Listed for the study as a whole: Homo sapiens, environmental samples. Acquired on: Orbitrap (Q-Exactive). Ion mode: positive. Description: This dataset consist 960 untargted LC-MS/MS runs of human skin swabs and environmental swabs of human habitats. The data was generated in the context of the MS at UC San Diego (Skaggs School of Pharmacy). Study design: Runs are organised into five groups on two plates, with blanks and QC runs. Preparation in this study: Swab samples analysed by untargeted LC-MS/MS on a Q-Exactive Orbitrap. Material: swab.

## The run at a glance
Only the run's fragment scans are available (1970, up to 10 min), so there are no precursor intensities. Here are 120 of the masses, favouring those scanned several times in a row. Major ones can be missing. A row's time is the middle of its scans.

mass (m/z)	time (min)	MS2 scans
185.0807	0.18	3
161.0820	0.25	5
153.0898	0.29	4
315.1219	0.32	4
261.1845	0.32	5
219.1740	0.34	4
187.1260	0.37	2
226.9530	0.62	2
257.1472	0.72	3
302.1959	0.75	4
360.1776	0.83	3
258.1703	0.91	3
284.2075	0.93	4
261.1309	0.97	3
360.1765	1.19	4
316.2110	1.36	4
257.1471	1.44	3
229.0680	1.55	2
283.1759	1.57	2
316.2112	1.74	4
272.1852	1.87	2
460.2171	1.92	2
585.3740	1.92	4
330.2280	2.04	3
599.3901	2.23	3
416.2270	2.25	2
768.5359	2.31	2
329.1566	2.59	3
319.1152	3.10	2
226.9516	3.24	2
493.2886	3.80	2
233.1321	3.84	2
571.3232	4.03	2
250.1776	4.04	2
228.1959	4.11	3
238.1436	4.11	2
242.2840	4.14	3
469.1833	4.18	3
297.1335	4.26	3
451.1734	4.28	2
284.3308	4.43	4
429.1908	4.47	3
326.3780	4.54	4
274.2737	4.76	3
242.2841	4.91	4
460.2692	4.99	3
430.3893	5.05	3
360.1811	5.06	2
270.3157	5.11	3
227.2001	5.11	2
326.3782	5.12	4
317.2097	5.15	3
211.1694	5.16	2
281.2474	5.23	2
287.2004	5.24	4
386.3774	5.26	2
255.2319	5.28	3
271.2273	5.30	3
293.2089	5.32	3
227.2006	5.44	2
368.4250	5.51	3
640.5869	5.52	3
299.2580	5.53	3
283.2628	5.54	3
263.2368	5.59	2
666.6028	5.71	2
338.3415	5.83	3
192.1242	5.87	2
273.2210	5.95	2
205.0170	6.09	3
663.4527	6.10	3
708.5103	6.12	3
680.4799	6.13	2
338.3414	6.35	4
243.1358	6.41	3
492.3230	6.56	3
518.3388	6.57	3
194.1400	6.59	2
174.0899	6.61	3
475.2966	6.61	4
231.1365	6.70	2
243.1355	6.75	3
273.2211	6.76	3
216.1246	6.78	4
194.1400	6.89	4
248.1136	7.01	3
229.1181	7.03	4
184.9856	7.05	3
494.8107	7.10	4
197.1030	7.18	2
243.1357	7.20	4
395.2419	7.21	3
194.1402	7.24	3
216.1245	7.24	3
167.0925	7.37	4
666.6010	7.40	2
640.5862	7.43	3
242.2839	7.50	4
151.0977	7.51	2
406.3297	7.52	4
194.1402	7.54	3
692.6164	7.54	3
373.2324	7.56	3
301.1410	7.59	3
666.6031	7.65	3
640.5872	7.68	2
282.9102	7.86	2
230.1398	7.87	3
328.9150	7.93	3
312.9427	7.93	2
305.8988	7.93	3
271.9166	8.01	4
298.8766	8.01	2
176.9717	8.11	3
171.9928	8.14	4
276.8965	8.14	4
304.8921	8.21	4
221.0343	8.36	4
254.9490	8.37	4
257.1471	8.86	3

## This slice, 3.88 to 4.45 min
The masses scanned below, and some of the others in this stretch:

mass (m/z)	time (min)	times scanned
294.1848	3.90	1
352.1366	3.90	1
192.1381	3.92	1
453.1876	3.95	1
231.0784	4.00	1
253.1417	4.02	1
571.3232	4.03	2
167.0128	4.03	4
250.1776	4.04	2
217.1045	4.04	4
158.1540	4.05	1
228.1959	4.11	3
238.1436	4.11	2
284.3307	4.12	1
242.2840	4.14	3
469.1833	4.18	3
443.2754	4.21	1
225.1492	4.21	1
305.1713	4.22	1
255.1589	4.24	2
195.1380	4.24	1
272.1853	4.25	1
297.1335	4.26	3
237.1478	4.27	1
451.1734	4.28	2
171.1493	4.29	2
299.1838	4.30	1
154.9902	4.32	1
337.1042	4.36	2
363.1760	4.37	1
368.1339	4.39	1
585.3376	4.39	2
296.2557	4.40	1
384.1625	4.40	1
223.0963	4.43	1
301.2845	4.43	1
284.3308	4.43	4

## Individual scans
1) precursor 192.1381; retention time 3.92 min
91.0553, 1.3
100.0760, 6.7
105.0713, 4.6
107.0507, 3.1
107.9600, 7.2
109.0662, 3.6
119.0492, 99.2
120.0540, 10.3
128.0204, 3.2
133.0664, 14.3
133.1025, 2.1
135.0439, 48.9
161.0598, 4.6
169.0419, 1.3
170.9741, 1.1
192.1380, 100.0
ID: Ion formula C12H18NO+; adduct and structure open. A better scan would help confirm this.
Fragment ions:
- m/z 100.0760 C5H10NO+
- m/z 119.0492 C8H7O+
- m/z 192.1380 C12H18NO+ precursor

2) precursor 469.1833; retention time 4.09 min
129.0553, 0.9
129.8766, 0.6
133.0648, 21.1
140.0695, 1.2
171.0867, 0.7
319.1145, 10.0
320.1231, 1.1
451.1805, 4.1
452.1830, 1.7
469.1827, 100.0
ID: Ion formula C24H30NaO8+; adduct and structure open. Another ion of the same compound would help confirm this.
Fragment ions:
- m/z 129.0553 C6H9O3+
- m/z 133.0648 C9H9O+
- m/z 469.1827 C24H30NaO8+ precursor

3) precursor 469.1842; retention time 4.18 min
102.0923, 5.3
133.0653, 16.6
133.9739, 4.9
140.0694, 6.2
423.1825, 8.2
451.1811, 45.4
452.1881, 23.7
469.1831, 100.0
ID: Best ion formula, uncertain: C24H30NaO8+. Another ion of the same compound would help confirm this.

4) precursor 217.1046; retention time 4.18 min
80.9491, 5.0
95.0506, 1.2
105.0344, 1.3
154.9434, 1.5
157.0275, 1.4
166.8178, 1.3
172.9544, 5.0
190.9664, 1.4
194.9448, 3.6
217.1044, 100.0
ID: Likely inorganic or metal-containing ion.

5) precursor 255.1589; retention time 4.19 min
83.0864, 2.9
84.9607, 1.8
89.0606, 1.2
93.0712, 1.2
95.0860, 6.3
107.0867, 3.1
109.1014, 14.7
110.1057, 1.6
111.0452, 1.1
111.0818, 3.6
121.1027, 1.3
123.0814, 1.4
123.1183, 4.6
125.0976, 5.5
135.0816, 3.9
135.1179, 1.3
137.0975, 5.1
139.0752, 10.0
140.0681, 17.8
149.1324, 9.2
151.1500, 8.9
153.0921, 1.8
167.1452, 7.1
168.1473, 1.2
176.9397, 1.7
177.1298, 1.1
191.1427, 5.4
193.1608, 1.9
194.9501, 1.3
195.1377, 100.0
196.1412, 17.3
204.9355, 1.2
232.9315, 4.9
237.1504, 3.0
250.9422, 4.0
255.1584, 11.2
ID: Likely formula C14H22O4 ([M+H]+, ion C14H23O4+). A better scan would help confirm this.
Fragment ions:
- m/z 95.0860 C7H11+
- m/z 109.1014 C8H13+
- m/z 139.0752 C8H11O2+
- m/z 149.1324 C11H17+
- m/z 191.1427 C13H19O+
- m/z 195.1377 C12H19O2+
- m/z 255.1584 C14H23O4+ precursor

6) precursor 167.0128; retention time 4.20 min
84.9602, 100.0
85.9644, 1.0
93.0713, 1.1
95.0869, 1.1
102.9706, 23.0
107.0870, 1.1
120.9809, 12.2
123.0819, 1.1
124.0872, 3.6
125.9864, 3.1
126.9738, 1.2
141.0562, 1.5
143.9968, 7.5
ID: Likely inorganic or metal-containing ion.

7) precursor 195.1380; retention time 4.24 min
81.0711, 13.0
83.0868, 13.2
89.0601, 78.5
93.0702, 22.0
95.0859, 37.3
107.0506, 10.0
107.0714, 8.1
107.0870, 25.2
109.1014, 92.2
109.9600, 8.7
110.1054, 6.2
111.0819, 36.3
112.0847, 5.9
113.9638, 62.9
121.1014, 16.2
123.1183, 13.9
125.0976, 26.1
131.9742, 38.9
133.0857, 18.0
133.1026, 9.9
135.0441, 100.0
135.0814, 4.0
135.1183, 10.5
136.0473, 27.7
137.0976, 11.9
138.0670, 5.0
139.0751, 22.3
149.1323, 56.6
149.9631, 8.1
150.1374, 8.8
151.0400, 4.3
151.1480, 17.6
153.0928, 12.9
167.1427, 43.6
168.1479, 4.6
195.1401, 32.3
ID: Likely formula C12H18O2 ([M+H]+, ion C12H19O2+). A better scan would help confirm this.
Fragment ions:
- m/z 81.0711 C6H9+
- m/z 83.0868 C6H11+
- m/z 93.0702 C7H9+
- m/z 95.0859 C7H11+
- m/z 109.1014 C8H13+
- m/z 121.1014 C9H13+
- m/z 135.0814 C9H11O+
- m/z 139.0751 C8H11O2+
- m/z 149.1323 C11H17+
- m/z 151.1480 C11H19+
- m/z 167.1427 C11H19O+
- m/z 195.1401 C12H19O2+ precursor

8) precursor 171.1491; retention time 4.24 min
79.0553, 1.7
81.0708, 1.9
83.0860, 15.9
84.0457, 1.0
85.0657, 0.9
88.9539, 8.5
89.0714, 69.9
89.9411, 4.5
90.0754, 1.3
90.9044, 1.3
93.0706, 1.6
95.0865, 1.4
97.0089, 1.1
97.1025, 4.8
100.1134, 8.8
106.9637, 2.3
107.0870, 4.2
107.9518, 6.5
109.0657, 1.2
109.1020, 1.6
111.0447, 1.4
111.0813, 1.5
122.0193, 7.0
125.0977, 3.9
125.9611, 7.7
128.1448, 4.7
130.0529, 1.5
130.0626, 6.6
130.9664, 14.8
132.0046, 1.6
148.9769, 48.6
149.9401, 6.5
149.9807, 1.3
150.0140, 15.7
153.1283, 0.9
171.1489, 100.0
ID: Likely formula C9H18N2O ([M+H]+, ion C9H19N2O+).

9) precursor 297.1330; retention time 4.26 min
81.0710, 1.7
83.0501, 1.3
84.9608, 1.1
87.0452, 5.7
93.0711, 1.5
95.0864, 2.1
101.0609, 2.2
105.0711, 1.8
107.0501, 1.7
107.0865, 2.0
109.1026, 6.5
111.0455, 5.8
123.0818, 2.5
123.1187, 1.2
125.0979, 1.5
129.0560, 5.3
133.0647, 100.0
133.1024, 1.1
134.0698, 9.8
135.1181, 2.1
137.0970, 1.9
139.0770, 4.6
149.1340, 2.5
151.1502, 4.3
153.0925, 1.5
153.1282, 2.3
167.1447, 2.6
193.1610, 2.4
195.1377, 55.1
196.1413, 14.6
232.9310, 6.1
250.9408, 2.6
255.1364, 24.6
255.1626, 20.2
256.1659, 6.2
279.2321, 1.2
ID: Likely formula C15H20O6 ([M+H]+, ion C15H21O6+).
Fragment ions:
- m/z 87.0452 C4H7O2+
- m/z 133.0647 C9H9O+
- m/z 195.1377 C12H19O2+

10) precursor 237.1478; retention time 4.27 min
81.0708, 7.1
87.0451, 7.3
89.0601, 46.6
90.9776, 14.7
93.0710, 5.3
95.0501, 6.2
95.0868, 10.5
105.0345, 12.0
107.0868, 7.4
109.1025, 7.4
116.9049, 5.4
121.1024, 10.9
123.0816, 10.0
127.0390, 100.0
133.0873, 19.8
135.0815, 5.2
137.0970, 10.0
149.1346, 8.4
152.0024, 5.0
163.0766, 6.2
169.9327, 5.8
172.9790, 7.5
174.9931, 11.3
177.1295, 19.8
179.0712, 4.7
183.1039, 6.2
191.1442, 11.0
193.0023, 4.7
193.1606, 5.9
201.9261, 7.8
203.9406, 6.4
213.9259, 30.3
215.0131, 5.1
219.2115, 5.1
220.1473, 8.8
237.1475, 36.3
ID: Likely formula C14H20O3 ([M+H]+, ion C14H21O3+).
Candidates for C14H20O3 [M+H]+, with the chance of each:
- Cc1occc1C(=O)OC1CC(C)CC(C)C1 (in silico), p=11%
- something else, p=89%
Fragment ions:
- m/z 81.0708 C6H9+
- m/z 87.0451 C4H7O2+
- m/z 93.0710 C7H9+
- m/z 95.0501 C6H7O+
- m/z 95.0868 C7H11+
- m/z 105.0345 C7H5O+
- m/z 107.0868 C8H11+
- m/z 109.1025 C8H13+
- m/z 121.1024 C9H13+
- m/z 123.0816 C8H11O+
- m/z 127.0390 C6H7O3+
- m/z 135.0815 C9H11O+
- m/z 137.0970 C9H13O+
- m/z 163.0766 C10H11O2+
- m/z 179.0712 C10H11O3+
- m/z 191.1442 C13H19O+
- m/z 237.1475 C14H21O3+ precursor

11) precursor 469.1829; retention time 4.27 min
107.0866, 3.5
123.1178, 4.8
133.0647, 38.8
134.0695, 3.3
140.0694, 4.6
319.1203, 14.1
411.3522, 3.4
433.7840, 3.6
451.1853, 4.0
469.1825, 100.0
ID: Best ion formula, uncertain: C24H30NaO8+. Another ion of the same compound would help confirm this.
Fragment ions:
- m/z 107.0866 C8H11+
- m/z 123.1178 C9H15+
- m/z 133.0647 C9H9O+
- m/z 469.1825 C24H30NaO8+ precursor

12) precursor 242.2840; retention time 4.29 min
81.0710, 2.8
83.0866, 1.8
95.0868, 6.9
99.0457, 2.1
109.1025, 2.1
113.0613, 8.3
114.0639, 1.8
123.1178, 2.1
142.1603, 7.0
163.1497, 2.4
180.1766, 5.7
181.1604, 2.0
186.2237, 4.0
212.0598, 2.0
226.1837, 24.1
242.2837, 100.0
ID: Ion formula C16H36N+; adduct and structure open.

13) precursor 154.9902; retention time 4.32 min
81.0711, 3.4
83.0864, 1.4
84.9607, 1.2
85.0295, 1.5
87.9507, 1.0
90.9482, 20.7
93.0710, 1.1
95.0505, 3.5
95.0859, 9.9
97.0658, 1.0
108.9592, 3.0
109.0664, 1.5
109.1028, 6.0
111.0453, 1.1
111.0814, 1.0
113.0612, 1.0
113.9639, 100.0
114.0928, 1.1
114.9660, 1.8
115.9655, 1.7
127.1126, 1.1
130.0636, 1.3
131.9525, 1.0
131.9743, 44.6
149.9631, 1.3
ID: Reads as iron adduct ion (FeC4H7N2O+).

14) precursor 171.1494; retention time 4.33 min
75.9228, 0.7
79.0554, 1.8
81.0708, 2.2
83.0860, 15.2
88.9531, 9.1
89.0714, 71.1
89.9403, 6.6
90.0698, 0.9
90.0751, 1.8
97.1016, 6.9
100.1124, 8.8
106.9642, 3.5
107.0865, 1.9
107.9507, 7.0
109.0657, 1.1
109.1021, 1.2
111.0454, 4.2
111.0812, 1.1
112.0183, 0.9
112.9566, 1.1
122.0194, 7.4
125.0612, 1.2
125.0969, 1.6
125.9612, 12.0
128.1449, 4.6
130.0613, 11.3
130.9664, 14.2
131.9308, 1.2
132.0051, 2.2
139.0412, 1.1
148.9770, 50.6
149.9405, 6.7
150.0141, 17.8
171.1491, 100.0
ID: Likely formula C9H18N2O ([M+H]+, ion C9H19N2O+).

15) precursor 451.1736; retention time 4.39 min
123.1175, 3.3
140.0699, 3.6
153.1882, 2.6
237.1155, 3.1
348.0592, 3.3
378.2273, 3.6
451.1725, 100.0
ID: Best ion formula, uncertain: C24H28NaO7+. A better scan would help confirm this.

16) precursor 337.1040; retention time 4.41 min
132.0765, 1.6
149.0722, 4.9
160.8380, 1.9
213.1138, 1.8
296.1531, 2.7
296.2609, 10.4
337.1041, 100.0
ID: Ion formula C18H18NaO5+; adduct and structure open. Another ion of the same compound would help confirm this.

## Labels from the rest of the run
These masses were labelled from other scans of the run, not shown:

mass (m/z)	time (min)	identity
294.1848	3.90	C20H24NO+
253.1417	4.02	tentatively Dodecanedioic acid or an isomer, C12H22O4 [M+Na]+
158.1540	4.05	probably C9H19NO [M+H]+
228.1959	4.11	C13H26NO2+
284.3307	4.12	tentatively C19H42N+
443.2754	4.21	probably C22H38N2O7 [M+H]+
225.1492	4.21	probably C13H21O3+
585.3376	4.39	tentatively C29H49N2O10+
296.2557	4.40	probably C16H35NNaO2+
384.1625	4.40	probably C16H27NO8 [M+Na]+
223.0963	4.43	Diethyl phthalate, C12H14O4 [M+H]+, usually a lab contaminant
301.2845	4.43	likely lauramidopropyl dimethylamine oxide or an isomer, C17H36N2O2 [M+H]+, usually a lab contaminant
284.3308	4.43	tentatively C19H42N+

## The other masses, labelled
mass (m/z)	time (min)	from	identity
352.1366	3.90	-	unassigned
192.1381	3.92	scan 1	probably C12H18NO+
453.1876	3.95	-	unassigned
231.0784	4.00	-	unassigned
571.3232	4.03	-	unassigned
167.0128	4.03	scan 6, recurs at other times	probably an inorganic or metal-containing ion (perhaps background, or a peak's tail)
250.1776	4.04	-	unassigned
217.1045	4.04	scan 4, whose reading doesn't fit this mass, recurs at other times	unassigned (perhaps background, or a peak's tail)
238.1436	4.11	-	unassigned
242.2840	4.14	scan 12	probably C16H36N+
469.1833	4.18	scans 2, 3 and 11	probably C24H30NaO8+
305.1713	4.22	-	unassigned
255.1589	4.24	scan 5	probably C14H22O4 [M+H]+
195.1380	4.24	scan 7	probably C12H18O2 [M+H]+
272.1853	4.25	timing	probably [M+NH4]+ of the molecule that gives 255.1589 (C14H22O4)
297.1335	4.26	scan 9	probably C15H20O6 [M+H]+
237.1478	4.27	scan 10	probably C14H20O3 [M+H]+
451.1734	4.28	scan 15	tentatively C24H28NaO7+
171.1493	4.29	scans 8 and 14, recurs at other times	probably C9H18N2O [M+H]+ (perhaps background, or a peak's tail)
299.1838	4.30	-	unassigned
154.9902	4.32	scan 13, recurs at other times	probably an iron adduct ion (perhaps background, or a peak's tail)
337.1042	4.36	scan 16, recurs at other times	probably C18H18NaO5+ (perhaps background, or a peak's tail)
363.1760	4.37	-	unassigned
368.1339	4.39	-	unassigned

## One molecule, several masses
- At 4.24 min, 2 masses probably come from one molecule, C14H22O4: 255.1589 [M+H]+ and 272.1853 [M+NH4]+.